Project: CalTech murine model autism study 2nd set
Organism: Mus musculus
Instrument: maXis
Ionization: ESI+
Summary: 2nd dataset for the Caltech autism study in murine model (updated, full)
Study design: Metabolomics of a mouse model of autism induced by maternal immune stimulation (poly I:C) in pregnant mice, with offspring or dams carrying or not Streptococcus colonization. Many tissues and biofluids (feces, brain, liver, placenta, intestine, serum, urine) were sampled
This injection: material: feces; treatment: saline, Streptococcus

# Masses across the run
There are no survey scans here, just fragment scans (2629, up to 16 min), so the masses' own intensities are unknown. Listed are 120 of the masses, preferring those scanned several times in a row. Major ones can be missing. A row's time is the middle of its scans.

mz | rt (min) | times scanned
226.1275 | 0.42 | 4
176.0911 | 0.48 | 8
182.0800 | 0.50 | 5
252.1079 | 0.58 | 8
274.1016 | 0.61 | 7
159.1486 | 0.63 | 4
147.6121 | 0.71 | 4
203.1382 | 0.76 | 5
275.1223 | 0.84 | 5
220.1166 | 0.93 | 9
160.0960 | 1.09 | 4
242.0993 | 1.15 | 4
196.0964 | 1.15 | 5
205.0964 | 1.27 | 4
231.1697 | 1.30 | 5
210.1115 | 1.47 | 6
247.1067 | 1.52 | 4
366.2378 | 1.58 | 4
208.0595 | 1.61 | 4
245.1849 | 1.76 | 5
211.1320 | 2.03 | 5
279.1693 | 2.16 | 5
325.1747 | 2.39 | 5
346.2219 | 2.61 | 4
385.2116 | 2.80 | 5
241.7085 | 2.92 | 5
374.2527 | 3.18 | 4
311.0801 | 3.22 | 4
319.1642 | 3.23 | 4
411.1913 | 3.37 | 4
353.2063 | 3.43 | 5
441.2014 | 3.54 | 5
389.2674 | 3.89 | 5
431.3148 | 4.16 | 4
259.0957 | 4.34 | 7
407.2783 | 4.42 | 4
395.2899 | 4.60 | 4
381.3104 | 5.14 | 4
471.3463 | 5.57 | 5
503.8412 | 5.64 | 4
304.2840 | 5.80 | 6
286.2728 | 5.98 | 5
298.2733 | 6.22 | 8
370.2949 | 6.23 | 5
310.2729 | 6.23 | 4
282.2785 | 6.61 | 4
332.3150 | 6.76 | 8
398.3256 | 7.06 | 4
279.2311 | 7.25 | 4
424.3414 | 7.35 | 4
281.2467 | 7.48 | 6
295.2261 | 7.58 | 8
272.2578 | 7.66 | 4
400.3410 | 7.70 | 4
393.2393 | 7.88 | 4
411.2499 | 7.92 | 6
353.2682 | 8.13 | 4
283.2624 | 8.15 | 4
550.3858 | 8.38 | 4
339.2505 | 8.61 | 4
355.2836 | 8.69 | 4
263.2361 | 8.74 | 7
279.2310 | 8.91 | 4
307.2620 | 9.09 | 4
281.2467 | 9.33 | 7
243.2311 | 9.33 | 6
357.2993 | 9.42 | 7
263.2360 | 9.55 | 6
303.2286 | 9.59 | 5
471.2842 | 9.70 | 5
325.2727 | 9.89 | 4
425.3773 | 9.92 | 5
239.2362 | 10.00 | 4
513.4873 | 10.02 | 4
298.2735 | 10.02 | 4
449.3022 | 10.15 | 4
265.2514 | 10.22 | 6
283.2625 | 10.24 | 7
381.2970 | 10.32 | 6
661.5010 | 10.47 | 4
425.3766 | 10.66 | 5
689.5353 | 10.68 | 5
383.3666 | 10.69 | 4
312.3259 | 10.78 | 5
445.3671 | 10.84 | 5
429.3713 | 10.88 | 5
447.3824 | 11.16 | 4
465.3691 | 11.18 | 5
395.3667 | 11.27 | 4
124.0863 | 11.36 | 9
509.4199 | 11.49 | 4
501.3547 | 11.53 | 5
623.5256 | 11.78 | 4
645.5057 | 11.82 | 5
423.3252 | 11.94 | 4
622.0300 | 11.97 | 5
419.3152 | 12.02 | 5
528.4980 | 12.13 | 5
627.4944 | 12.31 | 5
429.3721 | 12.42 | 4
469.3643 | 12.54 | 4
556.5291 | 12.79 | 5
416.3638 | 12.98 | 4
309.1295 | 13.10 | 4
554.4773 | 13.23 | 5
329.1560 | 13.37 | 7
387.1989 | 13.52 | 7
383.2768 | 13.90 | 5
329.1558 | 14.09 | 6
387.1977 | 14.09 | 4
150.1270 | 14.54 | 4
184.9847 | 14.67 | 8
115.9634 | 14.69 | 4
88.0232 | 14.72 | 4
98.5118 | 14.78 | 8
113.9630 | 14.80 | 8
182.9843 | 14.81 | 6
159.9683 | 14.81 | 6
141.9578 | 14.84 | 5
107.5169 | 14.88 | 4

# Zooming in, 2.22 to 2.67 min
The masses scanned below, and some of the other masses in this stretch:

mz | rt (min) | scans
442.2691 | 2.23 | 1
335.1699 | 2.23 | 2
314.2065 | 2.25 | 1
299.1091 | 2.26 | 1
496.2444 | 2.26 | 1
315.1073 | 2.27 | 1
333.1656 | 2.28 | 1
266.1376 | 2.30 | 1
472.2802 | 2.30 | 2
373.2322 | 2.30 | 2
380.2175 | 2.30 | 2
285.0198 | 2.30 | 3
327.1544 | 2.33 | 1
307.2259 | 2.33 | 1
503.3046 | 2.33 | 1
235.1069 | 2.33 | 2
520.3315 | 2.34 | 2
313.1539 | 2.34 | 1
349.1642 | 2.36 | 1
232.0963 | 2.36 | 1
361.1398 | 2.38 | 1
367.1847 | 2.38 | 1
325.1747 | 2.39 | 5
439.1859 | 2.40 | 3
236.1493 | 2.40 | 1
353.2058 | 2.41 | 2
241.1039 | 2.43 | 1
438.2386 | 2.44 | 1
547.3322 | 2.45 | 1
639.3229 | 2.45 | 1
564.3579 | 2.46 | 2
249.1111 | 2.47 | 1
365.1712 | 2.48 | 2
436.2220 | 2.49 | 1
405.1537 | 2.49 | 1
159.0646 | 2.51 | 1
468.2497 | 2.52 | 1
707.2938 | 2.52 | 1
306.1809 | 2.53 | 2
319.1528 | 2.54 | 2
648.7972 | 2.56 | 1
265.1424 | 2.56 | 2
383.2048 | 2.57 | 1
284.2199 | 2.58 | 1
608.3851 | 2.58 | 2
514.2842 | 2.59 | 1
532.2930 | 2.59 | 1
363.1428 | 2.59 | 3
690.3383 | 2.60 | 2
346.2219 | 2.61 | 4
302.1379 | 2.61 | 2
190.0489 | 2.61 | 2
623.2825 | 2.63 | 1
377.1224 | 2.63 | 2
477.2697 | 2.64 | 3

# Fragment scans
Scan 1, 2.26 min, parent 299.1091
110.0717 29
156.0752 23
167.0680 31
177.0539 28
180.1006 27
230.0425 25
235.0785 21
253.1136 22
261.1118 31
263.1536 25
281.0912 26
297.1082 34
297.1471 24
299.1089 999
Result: Ion formula C12H20NaO7+; adduct and structure open. This ion alone may not settle the call.

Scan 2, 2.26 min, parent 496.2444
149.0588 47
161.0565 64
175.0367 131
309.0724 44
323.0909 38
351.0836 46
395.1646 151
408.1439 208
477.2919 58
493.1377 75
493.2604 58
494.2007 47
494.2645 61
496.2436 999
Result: Best ion formula, uncertain: C28H30N7O2+.

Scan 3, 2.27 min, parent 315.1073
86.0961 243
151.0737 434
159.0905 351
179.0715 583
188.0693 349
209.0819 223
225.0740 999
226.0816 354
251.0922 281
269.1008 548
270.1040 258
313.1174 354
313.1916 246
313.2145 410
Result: Neutral losses: CH2O2 to 269.1008, CH2O2 + H2O to 251.0922. Small ions: 159.0905 C10H11N2+, 86.0961 C5H12N+. Possible markers: 159.0905 (tryptophan immonium), 86.0961 (leucine or isoleucine immonium). No confident formula. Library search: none.

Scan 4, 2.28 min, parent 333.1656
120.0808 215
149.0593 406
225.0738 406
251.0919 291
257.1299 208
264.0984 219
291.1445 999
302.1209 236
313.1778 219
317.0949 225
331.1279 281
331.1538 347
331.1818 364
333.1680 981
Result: Small ions: 120.0808 C8H10N+. Possible markers: 120.0808 (phenylalanine immonium). No confident formula. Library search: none.

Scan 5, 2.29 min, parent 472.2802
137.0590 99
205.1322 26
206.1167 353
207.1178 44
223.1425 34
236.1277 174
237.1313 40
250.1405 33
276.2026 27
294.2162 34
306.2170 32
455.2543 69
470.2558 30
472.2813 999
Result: Best ion formula, uncertain: C26H38N3O5+. Estimated probability 0.64.
Annotated peaks:
472.2813 = C26H38N3O5+ precursor
455.2543 = C26H35N2O5+ (loss of NH3)
306.2170 = C17H28N3O2+
294.2162 = C16H28N3O2+
236.1277 = C13H18NO3+
223.1425 = C12H19N2O2+
206.1167 = C12H16NO2+
205.1322 = C12H17N2O+
137.0590 = C8H9O2+
Structure candidates for C26H37N3O5 [M+H]+, most likely first:
COc1cc(CCC(=O)NCCCN(CCCCN)C(=O)CCc2ccc(O)cc2)ccc1O (in silico): 0.07
COc1cc(CCC(=O)NCCCCNCCCNC(=O)CCc2ccc(O)cc2)ccc1O (in silico): 0.03
something else: 0.90

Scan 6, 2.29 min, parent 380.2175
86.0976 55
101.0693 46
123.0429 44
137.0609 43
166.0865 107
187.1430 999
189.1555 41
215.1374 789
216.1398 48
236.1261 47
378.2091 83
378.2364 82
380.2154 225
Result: Likely formula C19H29N3O5 ([M+H]+, ion C19H30N3O5+). Estimated probability 0.76.
Annotated peaks:
380.2154 = C19H30N3O5+ precursor
236.1261 = C13H18NO3+
215.1374 = C10H19N2O3+
187.1430 = C9H19N2O2+
166.0865 = C9H12NO2+
123.0429 = C7H7O2+
Structure candidates for C19H29N3O5 [M+H]+, most likely first:
Thr-Ile-Phe, CCC(C)C(NC(=O)C(N)C(C)O)C(=O)NC(Cc1ccccc1)C(=O)O: 0.19
Thr-Leu-Phe, CC(C)CC(NC(=O)C(N)C(C)O)C(=O)NC(Cc1ccccc1)C(=O)O: 0.10
something else: 0.71

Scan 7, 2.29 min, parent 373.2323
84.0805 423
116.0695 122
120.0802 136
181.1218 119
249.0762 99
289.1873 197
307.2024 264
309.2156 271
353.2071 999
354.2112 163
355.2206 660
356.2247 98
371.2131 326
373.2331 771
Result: Level 4: C18H32N2O6 | [M+H]+.
Annotated peaks:
373.2331 = C18H33N2O6+ precursor
355.2206 = C18H31N2O5+ (loss of H2O)
309.2156 = C17H29N2O3+ (loss of CH2O2 + H2O)
181.1218 = C11H17O2+
120.0802 = C8H10N+
116.0695 = C5H10NO2+
84.0805 = C5H10N+

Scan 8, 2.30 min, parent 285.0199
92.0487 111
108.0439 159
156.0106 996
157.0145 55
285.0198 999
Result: Tentatively Sulfachloropyridazine, Nc1ccc(S(=O)(=O)Nc2ccc(Cl)nn2)cc1 (C10H9ClN4O2S, [M+H]+). Estimated probability 0.65.
Annotated peaks:
285.0198 = C10H10ClN4O2S+ precursor
156.0106 = C6H6NO2S+
108.0439 = C6H6NO+
92.0487 = C6H6N+
Structure candidates for C10H9ClN4O2S [M+H]+, most likely first:
Sulfachloropyridazine, Nc1ccc(S(=O)(=O)Nc2ccc(Cl)nn2)cc1: 0.65
Sulfaclozine, Nc1ccc(S(=O)(=O)Nc2cncc(Cl)n2)cc1: 0.04
something else: 0.31

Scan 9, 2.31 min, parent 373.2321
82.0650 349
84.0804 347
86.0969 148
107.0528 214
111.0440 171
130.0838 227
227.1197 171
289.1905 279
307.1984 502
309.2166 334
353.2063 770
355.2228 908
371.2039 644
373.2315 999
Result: Best ion formula, uncertain: C18H33N2O6+. Estimated probability 0.60.
Annotated peaks:
373.2315 = C18H33N2O6+ precursor
355.2228 = C18H31N2O5+ (loss of H2O)
309.2166 = C17H29N2O3+ (loss of CH2O2 + H2O)
289.1905 = C17H25N2O2+
111.0440 = C6H7O2+
86.0969 = C5H12N+
84.0804 = C5H10N+
82.0650 = C5H8N+
Structure candidates for C18H32N2O6 [M+H]+, most likely first:
Bengamide E', CCC(C)C=CC(O)C(O)C(O)C(OC)C(=O)NC1CCCCNC1=O: 0.20
COC(C(=O)NC1CCCCNC1=O)C(O)C(O)C(O)C=CC(C)(C)C: 0.04
something else: 0.76

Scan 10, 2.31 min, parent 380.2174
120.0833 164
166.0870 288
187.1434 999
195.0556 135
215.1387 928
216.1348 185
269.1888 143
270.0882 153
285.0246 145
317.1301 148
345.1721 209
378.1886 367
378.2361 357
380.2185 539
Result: Best ion formula, uncertain: C19H30N3O5+.

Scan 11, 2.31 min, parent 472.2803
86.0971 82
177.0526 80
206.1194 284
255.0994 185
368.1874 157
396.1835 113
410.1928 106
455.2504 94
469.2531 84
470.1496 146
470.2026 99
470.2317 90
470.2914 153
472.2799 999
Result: No confident formula. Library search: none.

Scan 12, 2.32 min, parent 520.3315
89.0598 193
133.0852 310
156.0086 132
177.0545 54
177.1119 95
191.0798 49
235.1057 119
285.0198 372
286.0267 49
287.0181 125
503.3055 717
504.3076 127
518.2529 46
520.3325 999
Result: [M+NH4]+ of C22H46O12: undecaethylene glycol, OCCOCCOCCOCCOCCOCCOCCOCCOCCOCCOCCO. Estimated probability 0.99. Class: Organooxygen compounds.
Annotated peaks:
520.3325 = C22H50NO12+ precursor
503.3055 = C22H47O12+ (loss of NH3)
177.1119 = C8H17O4+ (piece *CCOCCOCCOCCO)
177.0545 = C10H9O3+
133.0852 = C6H13O3+ (piece *CCOCCOCCO)
89.0598 = C4H9O2+ (piece *CCOCCO)
Structure candidates for C22H46O12 [M+NH4]+, most likely first:
undecaethylene glycol, OCCOCCOCCOCCOCCOCCOCCOCCOCCOCCOCCO: 0.99
something else: 0.01

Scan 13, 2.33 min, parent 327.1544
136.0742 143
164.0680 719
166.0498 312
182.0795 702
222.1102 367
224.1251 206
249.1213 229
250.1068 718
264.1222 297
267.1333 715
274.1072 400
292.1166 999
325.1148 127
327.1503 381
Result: Ion formula C15H23N2O6+; adduct and structure open. Estimated probability 0.99.
Annotated peaks:
327.1503 = C15H23N2O6+ precursor
292.1166 = C15H18NO5+ (loss of H2O + NH3)
274.1072 = C15H16NO4+ (loss of 2 H2O + NH3)
267.1333 = C13H19N2O4+ (loss of C2H4O2)
264.1222 = C14H18NO4+ (loss of CH5NO2)
250.1068 = C13H16NO4+ (loss of C2H7NO2)
249.1213 = C13H17N2O3+ (loss of C2H6O3)
182.0795 = C9H12NO3+
166.0498 = C8H8NO3+
136.0742 = C8H10NO+

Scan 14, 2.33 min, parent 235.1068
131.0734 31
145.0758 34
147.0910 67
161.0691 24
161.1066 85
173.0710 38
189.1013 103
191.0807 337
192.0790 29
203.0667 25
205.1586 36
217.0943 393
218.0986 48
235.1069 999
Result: Likely formula C12H14N2O3 ([M+H]+, ion C12H15N2O3+). A better scan would help confirm this. Estimated probability 0.77.
Annotated peaks:
235.1069 = C12H15N2O3+ precursor
191.0807 = C10H11N2O2+ (loss of C2H4O)
189.1013 = C11H13N2O+ (loss of CH2O2)
173.0710 = C10H9N2O+ (loss of C2H6O2)
161.1066 = C10H13N2+ (loss of C2H2O3)
147.0910 = C9H11N2+ (loss of C3H4O3)
145.0758 = C9H9N2+ (loss of C3H6O3)

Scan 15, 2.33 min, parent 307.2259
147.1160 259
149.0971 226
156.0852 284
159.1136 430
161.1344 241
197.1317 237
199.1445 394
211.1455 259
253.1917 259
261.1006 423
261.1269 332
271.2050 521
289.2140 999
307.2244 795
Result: Neutral losses: H2O to 289.2140, 2 H2O to 271.2050. Small ions: 147.1160 C11H15+. No confident formula. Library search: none.

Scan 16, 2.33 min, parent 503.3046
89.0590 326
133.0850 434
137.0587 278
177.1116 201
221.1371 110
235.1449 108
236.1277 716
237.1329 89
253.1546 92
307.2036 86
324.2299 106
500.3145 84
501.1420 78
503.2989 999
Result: Elutes with scan 12, and together they fit one molecule, C22H46O12, as [M+NH4]+ there and [M+H]+ here. Going by this scan only: Small ions: 89.0590 C4H9O2+. Possible markers: 89.0590 (polyethylene glycol unit). Tentative formulas, best first: C23H43N4O8+ 0.19. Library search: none.

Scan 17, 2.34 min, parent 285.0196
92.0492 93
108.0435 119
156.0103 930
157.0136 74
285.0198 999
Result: Tentatively Sulfachloropyridazine, Nc1ccc(S(=O)(=O)Nc2ccc(Cl)nn2)cc1 (C10H9ClN4O2S, [M+H]+). Estimated probability 0.65.
Annotated peaks:
285.0198 = C10H10ClN4O2S+ precursor
156.0103 = C6H6NO2S+
108.0435 = C6H6NO+
92.0492 = C6H6N+
Structure candidates for C10H9ClN4O2S [M+H]+, most likely first:
Sulfachloropyridazine, Nc1ccc(S(=O)(=O)Nc2ccc(Cl)nn2)cc1: 0.65
Sulfaclozine, Nc1ccc(S(=O)(=O)Nc2cncc(Cl)n2)cc1: 0.04
something else: 0.31

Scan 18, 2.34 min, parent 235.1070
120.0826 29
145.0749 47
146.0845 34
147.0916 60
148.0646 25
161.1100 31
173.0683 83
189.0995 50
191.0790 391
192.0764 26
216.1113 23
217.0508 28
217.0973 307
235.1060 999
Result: Ion formula C12H15N2O3+; adduct and structure open. A better scan would help confirm this.

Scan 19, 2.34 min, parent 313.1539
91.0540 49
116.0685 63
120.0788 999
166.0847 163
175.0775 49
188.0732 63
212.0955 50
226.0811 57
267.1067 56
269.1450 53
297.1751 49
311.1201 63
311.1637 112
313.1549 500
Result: Ion formula C18H21N2O3+; adduct and structure open.

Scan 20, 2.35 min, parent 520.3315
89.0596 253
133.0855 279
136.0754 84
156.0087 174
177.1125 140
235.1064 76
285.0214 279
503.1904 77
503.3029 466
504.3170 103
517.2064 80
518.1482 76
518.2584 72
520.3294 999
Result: [M+NH4]+ of C22H46O12, probably undecaethylene glycol, OCCOCCOCCOCCOCCOCCOCCOCCOCCOCCOCCO.

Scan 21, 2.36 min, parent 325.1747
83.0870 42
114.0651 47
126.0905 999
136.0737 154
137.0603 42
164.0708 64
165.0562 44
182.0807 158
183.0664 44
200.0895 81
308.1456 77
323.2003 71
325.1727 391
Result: Best ion formula, uncertain: C16H25N2O5+. The call may need more than this one scan. Estimated probability 0.67.
Annotated peaks:
325.1727 = C16H25N2O5+ precursor
182.0807 = C9H12NO3+
164.0708 = C9H10NO2+
126.0905 = C7H12NO+

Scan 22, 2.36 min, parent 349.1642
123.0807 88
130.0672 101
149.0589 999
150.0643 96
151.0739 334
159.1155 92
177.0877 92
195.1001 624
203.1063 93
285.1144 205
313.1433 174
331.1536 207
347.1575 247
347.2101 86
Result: Likely formula C19H24O6 ([M+H]+, ion C19H25O6+). Estimated probability 0.82.
Annotated peaks:
331.1536 = C19H23O5+ (loss of H2O)
313.1433 = C19H21O4+ (loss of 2 H2O)
203.1063 = C13H15O2+
195.1001 = C11H15O3+
159.1155 = C12H15+
151.0739 = C9H11O2+
149.0589 = C9H9O2+
123.0807 = C8H11O+

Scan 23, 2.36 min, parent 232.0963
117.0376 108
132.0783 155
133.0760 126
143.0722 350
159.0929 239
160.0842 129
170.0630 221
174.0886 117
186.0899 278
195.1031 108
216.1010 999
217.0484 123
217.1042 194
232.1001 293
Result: Best ion formula, uncertain: C13H14NO3+.

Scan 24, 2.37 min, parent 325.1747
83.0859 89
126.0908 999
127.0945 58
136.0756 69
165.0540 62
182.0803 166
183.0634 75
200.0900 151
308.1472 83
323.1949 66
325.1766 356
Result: Best ion formula, uncertain: C16H25N2O5+. Estimated probability 0.58.
Annotated peaks:
325.1766 = C16H25N2O5+ precursor
308.1472 = C16H22NO5+ (loss of NH3)
200.0900 = C9H14NO4+
182.0803 = C9H12NO3+
165.0540 = C9H9O3+
136.0756 = C8H10NO+
126.0908 = C7H12NO+
83.0859 = C6H11+

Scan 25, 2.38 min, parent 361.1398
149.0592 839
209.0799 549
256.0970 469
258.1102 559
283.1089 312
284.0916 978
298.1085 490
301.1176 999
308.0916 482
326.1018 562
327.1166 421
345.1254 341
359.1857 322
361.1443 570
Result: Neutral losses: H2O + NH3 to 326.1018, C2H4O2 to 301.1176. No confident formula. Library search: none.

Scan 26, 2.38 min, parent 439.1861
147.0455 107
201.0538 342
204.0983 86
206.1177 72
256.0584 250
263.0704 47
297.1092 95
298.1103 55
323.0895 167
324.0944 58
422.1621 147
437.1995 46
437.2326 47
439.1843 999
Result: Likely formula C24H26N2O6 ([M+H]+, ion C24H27N2O6+). Estimated probability 0.72.
Annotated peaks:
439.1843 = C24H27N2O6+ precursor
323.0895 = C19H15O5+
263.0704 = C17H11O3+
256.0584 = C14H10NO4+
206.1177 = C12H16NO2+
201.0538 = C12H9O3+

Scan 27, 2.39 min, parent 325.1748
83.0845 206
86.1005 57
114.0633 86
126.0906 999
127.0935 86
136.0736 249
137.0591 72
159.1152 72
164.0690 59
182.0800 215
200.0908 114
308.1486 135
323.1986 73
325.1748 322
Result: Best ion formula, uncertain: C16H25N2O5+. Estimated probability 0.58.
Annotated peaks:
325.1748 = C16H25N2O5+ precursor
308.1486 = C16H22NO5+ (loss of NH3)
200.0908 = C9H14NO4+
182.0800 = C9H12NO3+
137.0591 = C8H9O2+
126.0906 = C7H12NO+
83.0845 = C6H11+

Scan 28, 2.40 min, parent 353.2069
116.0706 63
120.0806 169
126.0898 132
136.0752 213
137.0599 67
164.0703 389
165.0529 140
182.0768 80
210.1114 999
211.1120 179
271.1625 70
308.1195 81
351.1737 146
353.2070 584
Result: Small ions: 137.0599 C8H9O2+, 136.0752 C8H10NO+, 120.0806 C8H10N+, 116.0706 C5H10NO2+. Possible markers: 136.0752 (tyrosine immonium), 120.0806 (phenylalanine immonium). Tentative formulas, best first: C18H29N2O5+ 0.12. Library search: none.

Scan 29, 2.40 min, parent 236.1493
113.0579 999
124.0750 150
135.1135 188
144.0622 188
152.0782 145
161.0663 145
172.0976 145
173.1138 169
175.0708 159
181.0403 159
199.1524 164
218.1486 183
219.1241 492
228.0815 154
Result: No confident formula. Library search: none.

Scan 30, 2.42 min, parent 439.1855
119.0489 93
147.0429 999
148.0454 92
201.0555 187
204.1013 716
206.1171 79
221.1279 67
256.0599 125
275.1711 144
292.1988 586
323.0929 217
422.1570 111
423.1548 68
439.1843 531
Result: Likely formula C24H26N2O6 ([M+H]+, ion C24H27N2O6+). A better scan would help confirm this. Estimated probability 0.70.
Annotated peaks:
439.1843 = C24H27N2O6+ precursor
423.1548 = C23H23N2O6+ (loss of CH4)
422.1570 = C24H24NO6+ (loss of NH3)
323.0929 = C22H13NO2+•
256.0599 = C14H10NO4+
221.1279 = C12H17N2O2+
206.1171 = C12H16NO2+
204.1013 = C12H14NO2+
147.0429 = C9H7O2+
119.0489 = C8H7O+

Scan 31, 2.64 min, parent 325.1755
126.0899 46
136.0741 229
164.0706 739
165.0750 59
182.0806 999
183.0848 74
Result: Best ion formula, uncertain: C16H25N2O5+. The call may need more than this one scan. Estimated probability 0.67.
Annotated peaks:
182.0806 = C9H12NO3+
164.0706 = C9H10NO2+
126.0899 = C7H12NO+

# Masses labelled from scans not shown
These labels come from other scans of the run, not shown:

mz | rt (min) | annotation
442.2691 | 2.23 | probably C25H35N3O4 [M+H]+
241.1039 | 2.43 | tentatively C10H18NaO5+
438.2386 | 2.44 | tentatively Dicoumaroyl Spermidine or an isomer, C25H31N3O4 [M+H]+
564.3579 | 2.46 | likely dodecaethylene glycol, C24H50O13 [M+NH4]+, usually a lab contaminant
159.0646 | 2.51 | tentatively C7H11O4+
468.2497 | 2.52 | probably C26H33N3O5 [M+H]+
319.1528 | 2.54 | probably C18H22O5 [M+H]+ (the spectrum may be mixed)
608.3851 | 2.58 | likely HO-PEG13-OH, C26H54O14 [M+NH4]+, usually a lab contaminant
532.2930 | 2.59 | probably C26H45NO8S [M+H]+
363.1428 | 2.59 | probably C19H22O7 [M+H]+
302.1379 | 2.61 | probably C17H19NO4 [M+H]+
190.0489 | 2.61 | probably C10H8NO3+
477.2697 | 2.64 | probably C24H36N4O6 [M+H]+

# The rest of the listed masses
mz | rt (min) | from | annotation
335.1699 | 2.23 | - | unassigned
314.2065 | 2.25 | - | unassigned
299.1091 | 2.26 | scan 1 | probably C12H20NaO7+
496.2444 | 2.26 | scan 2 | tentatively C28H30N7O2+
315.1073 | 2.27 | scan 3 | unassigned
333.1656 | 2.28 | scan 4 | unassigned
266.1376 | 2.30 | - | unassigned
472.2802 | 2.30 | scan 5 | tentatively C26H38N3O5+
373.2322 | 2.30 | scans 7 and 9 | probably C18H32N2O6 [M+H]+
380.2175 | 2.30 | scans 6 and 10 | probably C19H29N3O5 [M+H]+
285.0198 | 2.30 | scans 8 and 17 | tentatively Sulfachloropyridazine, C10H9ClN4O2S [M+H]+, often an added standard
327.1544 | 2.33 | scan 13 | C15H23N2O6+
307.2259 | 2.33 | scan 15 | unassigned
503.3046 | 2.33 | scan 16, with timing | probably [M+H]+ of the molecule that gives 520.3315 (undecaethylene glycol), usually a lab contaminant
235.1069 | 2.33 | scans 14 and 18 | probably C12H14N2O3 [M+H]+
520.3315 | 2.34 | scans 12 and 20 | undecaethylene glycol, C22H46O12 [M+NH4]+, usually a lab contaminant
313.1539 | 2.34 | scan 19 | probably C18H21N2O3+
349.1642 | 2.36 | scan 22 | probably C19H24O6 [M+H]+
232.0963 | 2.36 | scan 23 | tentatively C13H14NO3+
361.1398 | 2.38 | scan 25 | unassigned
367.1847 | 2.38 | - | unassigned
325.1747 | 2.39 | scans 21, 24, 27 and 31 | tentatively C16H25N2O5+
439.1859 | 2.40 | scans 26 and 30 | probably C24H26N2O6 [M+H]+
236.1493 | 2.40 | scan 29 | unassigned
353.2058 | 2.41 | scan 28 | unassigned
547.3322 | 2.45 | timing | probably [M+H]+ of the molecule that gives 564.3579 (likely dodecaethylene glycol), usually a lab contaminant
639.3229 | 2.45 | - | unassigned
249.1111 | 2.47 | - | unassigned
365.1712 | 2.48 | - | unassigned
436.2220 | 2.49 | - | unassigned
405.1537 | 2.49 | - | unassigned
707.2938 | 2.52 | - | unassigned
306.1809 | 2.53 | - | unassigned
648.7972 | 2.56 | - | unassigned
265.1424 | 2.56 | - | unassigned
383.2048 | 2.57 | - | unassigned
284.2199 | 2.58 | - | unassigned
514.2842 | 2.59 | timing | probably [M+H-H2O]+ of the molecule that gives 532.2930 (C26H45NO8S)
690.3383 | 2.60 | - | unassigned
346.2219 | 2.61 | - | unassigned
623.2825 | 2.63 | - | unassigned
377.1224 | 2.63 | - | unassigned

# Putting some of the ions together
- At 2.34 min, 2 masses probably come from one molecule, undecaethylene glycol (C22H46O12), usually a lab contaminant: 520.3315 [M+NH4]+ and 503.3046 [M+H]+.
- At 2.46 min, 2 masses probably come from one molecule, likely dodecaethylene glycol (C24H50O13), usually a lab contaminant: 564.3579 [M+NH4]+ and 547.3322 [M+H]+.
- At 2.59 min, 2 masses probably come from one molecule, C26H45NO8S: 532.2930 [M+H]+ and 514.2842 [M+H-H2O]+.